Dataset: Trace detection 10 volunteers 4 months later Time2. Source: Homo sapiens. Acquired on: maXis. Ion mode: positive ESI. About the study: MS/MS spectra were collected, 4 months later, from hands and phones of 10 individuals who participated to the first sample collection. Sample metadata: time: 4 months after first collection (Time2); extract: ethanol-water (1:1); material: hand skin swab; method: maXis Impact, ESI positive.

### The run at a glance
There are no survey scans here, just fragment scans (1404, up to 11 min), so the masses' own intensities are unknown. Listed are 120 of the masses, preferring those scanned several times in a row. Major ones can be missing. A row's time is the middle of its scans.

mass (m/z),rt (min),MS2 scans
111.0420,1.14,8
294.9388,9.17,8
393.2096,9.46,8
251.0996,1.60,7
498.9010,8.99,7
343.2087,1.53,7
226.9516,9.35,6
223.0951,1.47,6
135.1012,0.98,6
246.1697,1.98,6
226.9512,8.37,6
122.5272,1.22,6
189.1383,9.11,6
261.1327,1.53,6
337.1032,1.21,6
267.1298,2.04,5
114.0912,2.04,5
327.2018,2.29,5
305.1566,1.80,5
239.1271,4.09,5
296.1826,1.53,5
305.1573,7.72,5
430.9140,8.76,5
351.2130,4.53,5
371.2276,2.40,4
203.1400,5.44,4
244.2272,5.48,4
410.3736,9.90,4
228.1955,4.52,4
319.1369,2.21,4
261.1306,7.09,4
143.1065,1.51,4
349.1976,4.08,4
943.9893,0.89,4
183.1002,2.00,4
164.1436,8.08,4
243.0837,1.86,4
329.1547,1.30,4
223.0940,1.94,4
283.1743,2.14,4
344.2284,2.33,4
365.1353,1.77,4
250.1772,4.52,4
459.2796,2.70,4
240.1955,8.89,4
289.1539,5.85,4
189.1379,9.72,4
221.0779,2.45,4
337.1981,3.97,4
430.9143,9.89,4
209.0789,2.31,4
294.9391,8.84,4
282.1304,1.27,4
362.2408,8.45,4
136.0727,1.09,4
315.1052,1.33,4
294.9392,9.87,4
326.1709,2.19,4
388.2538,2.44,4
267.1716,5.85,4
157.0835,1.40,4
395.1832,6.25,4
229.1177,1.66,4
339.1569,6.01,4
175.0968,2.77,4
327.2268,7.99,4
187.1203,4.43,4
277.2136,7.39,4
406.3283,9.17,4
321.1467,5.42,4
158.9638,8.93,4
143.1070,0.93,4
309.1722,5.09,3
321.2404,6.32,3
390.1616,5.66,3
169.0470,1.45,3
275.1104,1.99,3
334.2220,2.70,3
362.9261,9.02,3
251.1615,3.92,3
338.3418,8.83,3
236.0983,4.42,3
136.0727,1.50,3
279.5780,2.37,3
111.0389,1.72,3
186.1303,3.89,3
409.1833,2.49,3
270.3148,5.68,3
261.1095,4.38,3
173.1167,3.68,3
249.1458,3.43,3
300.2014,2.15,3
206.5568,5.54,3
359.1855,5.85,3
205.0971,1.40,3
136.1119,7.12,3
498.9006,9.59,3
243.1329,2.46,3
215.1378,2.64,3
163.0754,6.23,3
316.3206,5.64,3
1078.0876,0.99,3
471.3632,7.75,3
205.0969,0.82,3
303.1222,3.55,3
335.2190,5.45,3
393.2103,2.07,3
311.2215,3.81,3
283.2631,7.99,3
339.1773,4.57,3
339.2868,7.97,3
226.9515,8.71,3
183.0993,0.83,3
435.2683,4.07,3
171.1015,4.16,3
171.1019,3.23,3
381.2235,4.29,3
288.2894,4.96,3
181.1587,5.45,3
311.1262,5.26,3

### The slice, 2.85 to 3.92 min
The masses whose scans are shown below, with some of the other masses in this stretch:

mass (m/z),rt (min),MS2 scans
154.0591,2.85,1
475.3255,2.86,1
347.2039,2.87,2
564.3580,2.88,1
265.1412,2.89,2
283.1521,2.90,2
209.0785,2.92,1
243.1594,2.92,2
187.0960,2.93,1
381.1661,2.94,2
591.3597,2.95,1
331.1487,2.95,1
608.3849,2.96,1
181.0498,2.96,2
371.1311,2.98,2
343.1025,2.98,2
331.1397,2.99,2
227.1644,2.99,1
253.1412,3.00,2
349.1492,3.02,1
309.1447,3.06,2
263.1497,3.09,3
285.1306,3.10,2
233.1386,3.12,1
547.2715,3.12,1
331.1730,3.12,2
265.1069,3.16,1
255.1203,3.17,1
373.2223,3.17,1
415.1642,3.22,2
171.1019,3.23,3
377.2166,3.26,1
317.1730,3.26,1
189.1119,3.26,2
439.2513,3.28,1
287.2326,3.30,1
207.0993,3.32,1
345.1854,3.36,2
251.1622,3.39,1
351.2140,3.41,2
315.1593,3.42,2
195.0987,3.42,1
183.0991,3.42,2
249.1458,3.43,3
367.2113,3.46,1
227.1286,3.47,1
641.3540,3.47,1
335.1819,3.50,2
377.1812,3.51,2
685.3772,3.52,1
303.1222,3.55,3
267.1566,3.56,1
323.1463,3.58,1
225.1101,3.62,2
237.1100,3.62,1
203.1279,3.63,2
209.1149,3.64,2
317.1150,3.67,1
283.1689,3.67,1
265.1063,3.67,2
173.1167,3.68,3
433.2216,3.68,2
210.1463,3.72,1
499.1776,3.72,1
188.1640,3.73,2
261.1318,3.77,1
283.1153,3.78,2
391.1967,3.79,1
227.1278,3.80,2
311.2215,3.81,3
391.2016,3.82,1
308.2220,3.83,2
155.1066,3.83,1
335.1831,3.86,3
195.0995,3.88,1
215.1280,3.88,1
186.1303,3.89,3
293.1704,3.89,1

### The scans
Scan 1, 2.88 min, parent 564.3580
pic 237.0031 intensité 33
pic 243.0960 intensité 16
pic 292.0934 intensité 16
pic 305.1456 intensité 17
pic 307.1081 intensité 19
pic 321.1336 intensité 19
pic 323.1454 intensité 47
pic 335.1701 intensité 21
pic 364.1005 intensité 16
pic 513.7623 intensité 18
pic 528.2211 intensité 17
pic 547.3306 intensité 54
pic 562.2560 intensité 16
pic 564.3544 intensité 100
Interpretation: Losses from the precursor: NH3 to 547.3306. Ion formula probably C24H54NO13+. This scan alone may not settle the call.

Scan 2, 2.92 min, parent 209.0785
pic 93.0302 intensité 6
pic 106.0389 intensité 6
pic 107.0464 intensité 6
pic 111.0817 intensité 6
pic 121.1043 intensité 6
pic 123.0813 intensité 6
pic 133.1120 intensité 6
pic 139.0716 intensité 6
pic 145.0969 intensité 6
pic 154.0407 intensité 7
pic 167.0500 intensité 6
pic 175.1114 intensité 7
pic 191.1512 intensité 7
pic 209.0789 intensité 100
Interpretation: Ion formula probably C9H14NaO4+. Another ion of the same compound would help confirm this.

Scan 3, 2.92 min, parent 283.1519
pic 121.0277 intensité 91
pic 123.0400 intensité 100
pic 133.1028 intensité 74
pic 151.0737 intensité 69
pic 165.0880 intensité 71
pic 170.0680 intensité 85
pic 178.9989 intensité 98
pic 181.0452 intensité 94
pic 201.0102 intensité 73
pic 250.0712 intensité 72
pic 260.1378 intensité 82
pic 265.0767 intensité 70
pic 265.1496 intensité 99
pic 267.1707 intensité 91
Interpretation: Ion formula probably C15H23O5+. This scan alone may not settle the call. Some main peaks are unassigned, so the spectrum may be mixed.

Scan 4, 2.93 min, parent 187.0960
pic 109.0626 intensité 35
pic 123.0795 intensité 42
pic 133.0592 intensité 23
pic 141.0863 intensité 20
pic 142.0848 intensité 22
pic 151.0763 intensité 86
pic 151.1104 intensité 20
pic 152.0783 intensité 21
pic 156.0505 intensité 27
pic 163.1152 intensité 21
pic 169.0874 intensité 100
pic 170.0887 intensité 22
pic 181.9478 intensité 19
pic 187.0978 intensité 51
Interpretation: Losses from the precursor: H2O to 169.0874, 2 H2O to 151.0763, CH2O2 + H2O to 123.0795. Ion formula probably C9H15O4+. Some main peaks are unassigned, so the spectrum may be mixed.

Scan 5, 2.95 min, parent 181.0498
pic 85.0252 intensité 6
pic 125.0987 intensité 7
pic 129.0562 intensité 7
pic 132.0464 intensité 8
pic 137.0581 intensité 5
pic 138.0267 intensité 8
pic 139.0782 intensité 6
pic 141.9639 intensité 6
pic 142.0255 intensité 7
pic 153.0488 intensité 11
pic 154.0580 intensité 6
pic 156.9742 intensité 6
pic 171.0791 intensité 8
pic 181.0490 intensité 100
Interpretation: Ion formula probably C9H9O4+. This scan alone may not settle the call.

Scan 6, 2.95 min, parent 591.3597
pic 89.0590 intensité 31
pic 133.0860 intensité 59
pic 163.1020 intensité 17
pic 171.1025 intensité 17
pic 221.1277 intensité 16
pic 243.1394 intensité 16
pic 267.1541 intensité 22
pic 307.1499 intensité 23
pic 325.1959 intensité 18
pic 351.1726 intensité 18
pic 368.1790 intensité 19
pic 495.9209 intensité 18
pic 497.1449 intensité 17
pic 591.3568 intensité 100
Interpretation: The ion is C26H55O14+. This scan alone may not settle the call.

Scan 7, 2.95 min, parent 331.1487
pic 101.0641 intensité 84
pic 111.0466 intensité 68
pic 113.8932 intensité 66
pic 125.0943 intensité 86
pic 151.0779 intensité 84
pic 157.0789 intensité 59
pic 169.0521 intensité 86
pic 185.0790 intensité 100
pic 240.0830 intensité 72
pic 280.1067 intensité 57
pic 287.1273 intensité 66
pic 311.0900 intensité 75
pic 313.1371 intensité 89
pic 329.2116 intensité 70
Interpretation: Losses from the precursor: H2O to 313.1371. Ion formula probably C19H23O5+. This scan alone may not settle the call. Some main peaks are unassigned, so the spectrum may be mixed.

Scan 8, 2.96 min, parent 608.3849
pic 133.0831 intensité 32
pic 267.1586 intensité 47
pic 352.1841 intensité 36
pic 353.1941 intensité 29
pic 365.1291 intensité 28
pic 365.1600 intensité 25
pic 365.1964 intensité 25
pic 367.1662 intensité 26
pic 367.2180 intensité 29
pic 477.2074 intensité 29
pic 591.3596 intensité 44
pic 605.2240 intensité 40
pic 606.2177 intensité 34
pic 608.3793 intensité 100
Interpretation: Losses from the precursor: NH3 to 591.3596. Ion formula probably C26H58NO14+. This scan alone may not settle the call.

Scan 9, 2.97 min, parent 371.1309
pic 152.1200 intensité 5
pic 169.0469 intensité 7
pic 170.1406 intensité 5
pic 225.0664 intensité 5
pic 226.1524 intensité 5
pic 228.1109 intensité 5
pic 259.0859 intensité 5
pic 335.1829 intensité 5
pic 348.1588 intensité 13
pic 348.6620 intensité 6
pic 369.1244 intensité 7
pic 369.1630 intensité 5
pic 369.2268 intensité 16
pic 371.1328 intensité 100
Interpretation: Ion formula probably C15H24NaO9+. Another ion of the same compound would help confirm this.

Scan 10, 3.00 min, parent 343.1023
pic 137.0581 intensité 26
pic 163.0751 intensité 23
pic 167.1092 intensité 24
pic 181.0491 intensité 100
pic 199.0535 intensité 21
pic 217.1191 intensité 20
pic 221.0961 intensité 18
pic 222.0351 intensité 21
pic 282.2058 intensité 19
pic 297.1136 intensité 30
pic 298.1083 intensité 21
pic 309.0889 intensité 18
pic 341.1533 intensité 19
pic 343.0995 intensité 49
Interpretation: Losses from the precursor: C6H10O5 to 181.0491. Ion formula probably C15H19O9+. This scan alone may not settle the call. Some main peaks are unassigned, so the spectrum may be mixed.

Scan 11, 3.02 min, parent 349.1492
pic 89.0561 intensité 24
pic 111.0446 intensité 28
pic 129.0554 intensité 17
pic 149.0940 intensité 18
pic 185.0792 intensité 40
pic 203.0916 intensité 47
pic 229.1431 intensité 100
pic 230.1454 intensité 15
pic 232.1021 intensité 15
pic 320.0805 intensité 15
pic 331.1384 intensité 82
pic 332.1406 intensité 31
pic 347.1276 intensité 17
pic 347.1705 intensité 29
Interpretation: Losses from the precursor: H2O to 331.1384, C6H10O4 to 203.0916. Ion formula probably C15H25O9+.

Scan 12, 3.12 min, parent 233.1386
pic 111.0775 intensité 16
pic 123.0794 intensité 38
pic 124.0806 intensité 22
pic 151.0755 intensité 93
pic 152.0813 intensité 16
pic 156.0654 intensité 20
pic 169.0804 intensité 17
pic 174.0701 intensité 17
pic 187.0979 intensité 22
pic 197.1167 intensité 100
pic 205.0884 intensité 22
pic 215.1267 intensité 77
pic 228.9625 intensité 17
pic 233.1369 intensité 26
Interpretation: Losses from the precursor: 2 H2O to 197.1167, C2H6O to 187.0979. Ion formula probably C11H21O5+. This scan alone may not settle the call.

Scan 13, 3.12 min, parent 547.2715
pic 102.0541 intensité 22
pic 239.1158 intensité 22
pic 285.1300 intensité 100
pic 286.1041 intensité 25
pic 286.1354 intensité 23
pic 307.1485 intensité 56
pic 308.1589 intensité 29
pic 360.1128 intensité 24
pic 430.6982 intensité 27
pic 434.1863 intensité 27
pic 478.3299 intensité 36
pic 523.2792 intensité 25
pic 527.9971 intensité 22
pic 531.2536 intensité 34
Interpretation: The ion is C24H44NaO12+. Another ion of the same compound would help confirm this.

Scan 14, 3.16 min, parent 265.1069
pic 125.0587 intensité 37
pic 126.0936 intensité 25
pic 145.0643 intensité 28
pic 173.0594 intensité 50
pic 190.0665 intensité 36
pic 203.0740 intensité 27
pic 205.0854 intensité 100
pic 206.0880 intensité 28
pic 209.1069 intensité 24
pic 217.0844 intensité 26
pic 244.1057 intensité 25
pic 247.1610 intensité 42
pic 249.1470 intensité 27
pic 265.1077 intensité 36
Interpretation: Losses from the precursor: C2H4O2 to 205.0854. The ion is C14H17O5+. This scan alone may not settle the call.

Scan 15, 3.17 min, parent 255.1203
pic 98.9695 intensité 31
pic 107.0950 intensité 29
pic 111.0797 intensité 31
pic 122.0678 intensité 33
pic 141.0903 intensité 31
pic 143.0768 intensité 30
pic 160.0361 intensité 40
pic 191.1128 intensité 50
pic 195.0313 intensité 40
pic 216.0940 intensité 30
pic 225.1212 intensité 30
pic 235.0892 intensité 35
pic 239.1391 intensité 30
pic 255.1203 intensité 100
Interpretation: Ion formula probably C11H20NaO5+. Another ion of the same compound would help confirm this. Some main peaks are unassigned, so the spectrum may be mixed.

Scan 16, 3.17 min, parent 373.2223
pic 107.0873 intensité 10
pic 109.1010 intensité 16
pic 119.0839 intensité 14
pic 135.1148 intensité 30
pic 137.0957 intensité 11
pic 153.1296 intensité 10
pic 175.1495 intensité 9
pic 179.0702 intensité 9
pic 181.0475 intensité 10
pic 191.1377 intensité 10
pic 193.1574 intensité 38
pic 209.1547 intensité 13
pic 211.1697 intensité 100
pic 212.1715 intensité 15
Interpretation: Losses from the precursor: C6H10O5 to 211.1697. Ion C19H33O7+, likely [M+H]+ of C19H32O7; structure open.

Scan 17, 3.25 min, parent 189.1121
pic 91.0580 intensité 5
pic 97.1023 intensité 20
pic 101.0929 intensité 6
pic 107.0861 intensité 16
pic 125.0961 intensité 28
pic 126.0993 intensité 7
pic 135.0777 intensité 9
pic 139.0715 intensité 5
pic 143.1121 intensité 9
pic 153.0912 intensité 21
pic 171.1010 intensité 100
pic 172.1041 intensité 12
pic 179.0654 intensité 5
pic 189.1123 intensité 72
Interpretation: Losses from the precursor: H2O to 171.1010, 2 H2O to 153.0912, CH2O2 + H2O to 125.0961. Tentatively Azelaic acid, O=C(O)CCCCCCCC(=O)O (C9H16O4, [M+H]+). Likely class: Fatty Acyls.
Ranked candidates for C9H16O4 [M+H]+:
- Azelaic acid, O=C(O)CCCCCCCC(=O)O (0.65)
- other (0.35)

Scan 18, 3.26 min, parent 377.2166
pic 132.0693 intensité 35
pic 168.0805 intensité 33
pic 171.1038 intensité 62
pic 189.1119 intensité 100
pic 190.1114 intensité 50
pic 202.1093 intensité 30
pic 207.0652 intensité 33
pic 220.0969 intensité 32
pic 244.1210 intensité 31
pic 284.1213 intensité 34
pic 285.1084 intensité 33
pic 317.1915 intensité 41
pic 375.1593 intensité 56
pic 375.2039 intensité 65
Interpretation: Elutes with scan 17, and the two masses fit one molecule, C9H16O4, as [M+H]+ there and [2M+H]+ here. The ion is then C18H33O8+.

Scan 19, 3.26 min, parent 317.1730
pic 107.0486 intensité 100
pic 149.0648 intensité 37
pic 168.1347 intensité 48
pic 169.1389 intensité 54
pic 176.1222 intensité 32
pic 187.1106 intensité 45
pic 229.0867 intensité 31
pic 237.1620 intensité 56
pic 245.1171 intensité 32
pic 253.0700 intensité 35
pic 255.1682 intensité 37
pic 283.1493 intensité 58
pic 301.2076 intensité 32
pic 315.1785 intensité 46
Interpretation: Ion formula probably C19H25O4+. This scan alone may not settle the call. Some main peaks are unassigned, so the spectrum may be mixed.

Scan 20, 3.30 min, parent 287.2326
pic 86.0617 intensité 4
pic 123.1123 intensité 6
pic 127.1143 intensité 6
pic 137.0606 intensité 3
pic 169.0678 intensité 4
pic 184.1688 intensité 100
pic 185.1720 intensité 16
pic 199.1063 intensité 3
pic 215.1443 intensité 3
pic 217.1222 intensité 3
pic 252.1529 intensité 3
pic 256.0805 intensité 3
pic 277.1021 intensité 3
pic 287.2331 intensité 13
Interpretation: [M+H]+ of C15H30N2O3, probably carboxymethyl-dimethyl-[3-(octanoylamino)propyl]azanium, CCCCCCCC(=O)NCCC[N+](C)(C)CC(=O)[O-]. This scan alone may not settle the call.
Ranked candidates for C15H30N2O3 [M+H]+:
- carboxymethyl-dimethyl-[3-(octanoylamino)propyl]azanium, CCCCCCCC(=O)NCCC[N+](C)(C)CC(=O)[O-] (0.75)
- other (0.25)

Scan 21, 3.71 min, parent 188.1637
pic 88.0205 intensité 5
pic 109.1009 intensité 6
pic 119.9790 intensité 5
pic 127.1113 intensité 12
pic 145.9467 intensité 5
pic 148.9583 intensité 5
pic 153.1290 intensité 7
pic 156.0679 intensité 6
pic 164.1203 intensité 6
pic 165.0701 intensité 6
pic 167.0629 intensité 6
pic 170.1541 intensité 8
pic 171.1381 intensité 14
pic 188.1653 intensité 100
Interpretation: Losses from the precursor: NH3 to 171.1381, H2O to 170.1541. Ion formula probably C10H22NO2+.

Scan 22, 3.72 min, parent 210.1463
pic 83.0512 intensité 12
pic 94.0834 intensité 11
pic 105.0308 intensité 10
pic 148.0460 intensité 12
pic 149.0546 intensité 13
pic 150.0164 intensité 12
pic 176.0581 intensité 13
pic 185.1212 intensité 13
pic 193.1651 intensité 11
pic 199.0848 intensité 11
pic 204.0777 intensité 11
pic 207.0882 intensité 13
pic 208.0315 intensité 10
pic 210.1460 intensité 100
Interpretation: Ion formula probably C10H21NNaO2+. Another ion of the same compound would help confirm this.

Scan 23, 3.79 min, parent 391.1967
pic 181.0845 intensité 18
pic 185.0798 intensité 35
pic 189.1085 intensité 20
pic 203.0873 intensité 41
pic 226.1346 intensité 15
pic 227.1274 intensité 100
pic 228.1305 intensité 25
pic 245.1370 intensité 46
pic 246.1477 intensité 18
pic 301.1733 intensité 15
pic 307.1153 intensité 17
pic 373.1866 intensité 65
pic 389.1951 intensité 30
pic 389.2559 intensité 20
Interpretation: Losses from the precursor: H2O to 373.1866. Ion C18H31O9+, likely [M+H]+ of C18H30O9; structure open. This scan alone may not settle the call.

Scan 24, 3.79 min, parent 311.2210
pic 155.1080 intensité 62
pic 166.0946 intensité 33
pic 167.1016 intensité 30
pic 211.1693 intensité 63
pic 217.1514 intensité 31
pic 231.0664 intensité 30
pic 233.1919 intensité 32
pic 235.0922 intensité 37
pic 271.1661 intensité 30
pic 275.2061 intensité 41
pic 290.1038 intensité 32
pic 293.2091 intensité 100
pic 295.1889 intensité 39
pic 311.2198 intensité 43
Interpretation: Ion formula probably C18H31O4+. Some main peaks are unassigned, so the spectrum may be mixed.

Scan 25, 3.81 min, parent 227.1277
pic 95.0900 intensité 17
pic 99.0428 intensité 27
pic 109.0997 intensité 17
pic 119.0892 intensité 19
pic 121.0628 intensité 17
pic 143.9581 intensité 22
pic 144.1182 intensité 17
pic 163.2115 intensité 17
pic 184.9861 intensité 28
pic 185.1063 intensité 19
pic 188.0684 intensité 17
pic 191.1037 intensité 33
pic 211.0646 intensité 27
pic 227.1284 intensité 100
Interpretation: Ion formula probably C12H19O4+. Some main peaks are unassigned, so the spectrum may be mixed.

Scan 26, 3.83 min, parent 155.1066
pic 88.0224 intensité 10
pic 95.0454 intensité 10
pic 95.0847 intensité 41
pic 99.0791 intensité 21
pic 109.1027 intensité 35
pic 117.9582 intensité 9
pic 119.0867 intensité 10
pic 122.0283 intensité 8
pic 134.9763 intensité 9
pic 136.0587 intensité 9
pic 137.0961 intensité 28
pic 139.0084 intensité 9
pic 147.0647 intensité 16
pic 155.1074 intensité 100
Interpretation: Losses from the precursor: H2O to 137.0961, 2 H2O to 119.0867, CH2O2 to 109.1027. The ion is C9H15O2+.

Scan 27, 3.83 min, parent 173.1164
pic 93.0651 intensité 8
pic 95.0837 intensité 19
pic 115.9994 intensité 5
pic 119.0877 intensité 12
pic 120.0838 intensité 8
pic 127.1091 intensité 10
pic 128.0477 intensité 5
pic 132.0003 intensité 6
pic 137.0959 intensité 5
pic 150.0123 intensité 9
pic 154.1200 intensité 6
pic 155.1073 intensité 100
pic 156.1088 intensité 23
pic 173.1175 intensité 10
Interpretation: Losses from the precursor: H2O to 155.1073. Ion C9H17O3+, likely [M+H]+ of C9H16O3; structure open. This scan alone may not settle the call.
Ranked candidates for C9H16O3 [M+H]+:
- Hexacyclonate, O=C(O)CC1(CO)CCCCC1 (0.18)
- 6-(2-hydroxybutyl)oxan-2-one, CCC(O)CC1CCCC(=O)O1 (0.07)
- FA 9:1+1O, O=CCCCCCCCC(=O)O (0.06)
- 8-oxo-nonanoic acid, CC(=O)CCCCCCC(=O)O (0.05)
- other (0.64)

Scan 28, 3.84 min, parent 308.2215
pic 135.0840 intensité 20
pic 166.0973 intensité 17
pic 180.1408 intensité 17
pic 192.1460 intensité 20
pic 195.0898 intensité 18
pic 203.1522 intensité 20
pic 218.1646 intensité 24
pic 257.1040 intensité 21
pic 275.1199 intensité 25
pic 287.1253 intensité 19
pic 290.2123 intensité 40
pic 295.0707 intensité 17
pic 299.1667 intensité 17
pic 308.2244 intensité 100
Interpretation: Losses from the precursor: H2O to 290.2123. Ion formula probably C18H30NO3+. Some main peaks are unassigned, so the spectrum may be mixed.

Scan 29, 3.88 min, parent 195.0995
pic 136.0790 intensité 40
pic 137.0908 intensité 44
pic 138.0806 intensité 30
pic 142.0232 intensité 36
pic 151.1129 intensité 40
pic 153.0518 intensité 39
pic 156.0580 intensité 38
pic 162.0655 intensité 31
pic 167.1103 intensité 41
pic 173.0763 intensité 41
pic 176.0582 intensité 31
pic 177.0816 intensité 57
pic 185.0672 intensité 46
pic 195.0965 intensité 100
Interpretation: Losses from the precursor: C3H6 to 153.0518. Ion formula probably C9H16NaO3+. Another ion of the same compound would help confirm this. Some main peaks are unassigned, so the spectrum may be mixed.

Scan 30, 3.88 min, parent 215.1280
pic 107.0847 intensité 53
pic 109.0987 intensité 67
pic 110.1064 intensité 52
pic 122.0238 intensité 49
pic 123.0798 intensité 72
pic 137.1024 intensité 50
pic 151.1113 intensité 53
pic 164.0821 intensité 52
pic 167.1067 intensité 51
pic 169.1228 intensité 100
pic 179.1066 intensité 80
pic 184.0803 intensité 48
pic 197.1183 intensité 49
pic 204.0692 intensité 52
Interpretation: Losses from the precursor: H2O to 197.1183, 2 H2O to 179.1066, CH2O2 to 169.1228, CH2O2 + H2O to 151.1113. Ion formula probably C11H19O4+. Some main peaks are unassigned, so the spectrum may be mixed.

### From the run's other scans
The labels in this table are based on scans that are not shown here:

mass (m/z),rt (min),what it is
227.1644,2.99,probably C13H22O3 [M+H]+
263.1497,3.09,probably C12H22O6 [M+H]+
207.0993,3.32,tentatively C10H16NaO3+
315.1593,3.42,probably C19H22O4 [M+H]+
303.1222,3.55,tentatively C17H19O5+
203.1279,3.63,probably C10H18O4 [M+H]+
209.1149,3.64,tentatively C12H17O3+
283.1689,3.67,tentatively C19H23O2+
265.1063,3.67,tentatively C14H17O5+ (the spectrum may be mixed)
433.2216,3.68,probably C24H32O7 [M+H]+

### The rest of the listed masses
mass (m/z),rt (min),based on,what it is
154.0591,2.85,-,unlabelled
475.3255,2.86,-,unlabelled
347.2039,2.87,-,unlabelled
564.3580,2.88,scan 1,tentatively C24H54NO13+
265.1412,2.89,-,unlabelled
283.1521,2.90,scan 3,tentatively C15H23O5+ (the spectrum may be mixed)
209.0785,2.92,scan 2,tentatively C9H14NaO4+
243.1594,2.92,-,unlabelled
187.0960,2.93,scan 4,tentatively C9H15O4+ (the spectrum may be mixed)
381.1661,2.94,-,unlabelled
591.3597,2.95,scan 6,probably C26H55O14+
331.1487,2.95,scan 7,tentatively C19H23O5+ (the spectrum may be mixed)
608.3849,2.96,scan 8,tentatively C26H58NO14+
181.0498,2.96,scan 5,tentatively C9H9O4+
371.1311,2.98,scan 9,tentatively C15H24NaO9+
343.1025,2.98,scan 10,tentatively C15H19O9+ (the spectrum may be mixed)
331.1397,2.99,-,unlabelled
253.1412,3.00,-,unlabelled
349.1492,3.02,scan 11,tentatively C15H25O9+
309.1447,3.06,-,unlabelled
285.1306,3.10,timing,probably [M+Na]+ of the molecule that gives 263.1497 (C12H22O6)
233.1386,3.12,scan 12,tentatively C11H21O5+
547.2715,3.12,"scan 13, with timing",probably [2M+Na]+ of the molecule that gives 263.1497 (C12H22O6)
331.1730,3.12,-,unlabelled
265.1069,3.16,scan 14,probably C14H17O5+
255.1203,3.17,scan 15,tentatively C11H20NaO5+ (the spectrum may be mixed)
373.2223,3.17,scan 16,probably C19H32O7 [M+H]+
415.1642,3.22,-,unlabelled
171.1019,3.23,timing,probably [M+H-H2O]+ of the molecule that gives 189.1119 (tentatively Azelaic acid)
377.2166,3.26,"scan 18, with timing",probably [2M+H]+ of the molecule that gives 189.1119 (tentatively Azelaic acid)
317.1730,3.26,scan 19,tentatively C19H25O4+ (the spectrum may be mixed)
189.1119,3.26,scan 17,"tentatively Azelaic acid, C9H16O4 [M+H]+"
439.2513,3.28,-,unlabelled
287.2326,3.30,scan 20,"likely carboxymethyl-dimethyl-[3-(octanoylamino)propyl]azanium, C15H30N2O3 [M+H]+, usually a lab contaminant"
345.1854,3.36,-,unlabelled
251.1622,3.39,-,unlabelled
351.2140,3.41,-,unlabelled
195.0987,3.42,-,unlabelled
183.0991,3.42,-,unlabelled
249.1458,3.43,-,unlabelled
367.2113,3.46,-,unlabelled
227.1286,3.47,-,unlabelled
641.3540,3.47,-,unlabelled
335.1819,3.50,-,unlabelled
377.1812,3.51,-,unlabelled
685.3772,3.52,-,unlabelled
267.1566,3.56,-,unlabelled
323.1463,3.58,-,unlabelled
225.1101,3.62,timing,probably [M+Na]+ of the molecule that gives 203.1279 (C10H18O4)
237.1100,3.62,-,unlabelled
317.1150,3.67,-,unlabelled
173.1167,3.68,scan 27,probably C9H16O3 [M+H]+
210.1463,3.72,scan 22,tentatively C10H21NNaO2+
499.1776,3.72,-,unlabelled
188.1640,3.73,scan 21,tentatively C10H22NO2+
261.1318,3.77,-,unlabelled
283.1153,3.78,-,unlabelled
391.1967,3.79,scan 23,probably C18H30O9 [M+H]+
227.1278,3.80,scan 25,tentatively C12H19O4+ (the spectrum may be mixed)
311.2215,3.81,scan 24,tentatively C18H31O4+ (the spectrum may be mixed)
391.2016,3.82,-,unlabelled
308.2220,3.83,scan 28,tentatively C18H30NO3+ (the spectrum may be mixed)
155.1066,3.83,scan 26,probably C9H15O2+
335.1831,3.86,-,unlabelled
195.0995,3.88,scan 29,tentatively C9H16NaO3+ (the spectrum may be mixed)
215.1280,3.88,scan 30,tentatively C11H19O4+ (the spectrum may be mixed)
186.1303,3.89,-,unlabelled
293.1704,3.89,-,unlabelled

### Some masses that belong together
- At 3.09 min, 3 masses probably come from one molecule, C12H22O6: 263.1497 [M+H]+, 285.1306 [M+Na]+ and 547.2715 [2M+Na]+.
- At 3.26 min, 3 masses probably come from one molecule, tentatively Azelaic acid (C9H16O4): 189.1119 [M+H]+, 171.1019 [M+H-H2O]+ and 377.2166 [2M+H]+.
- At 3.63 min, 2 masses probably come from one molecule, C10H18O4: 203.1279 [M+H]+ and 225.1101 [M+Na]+.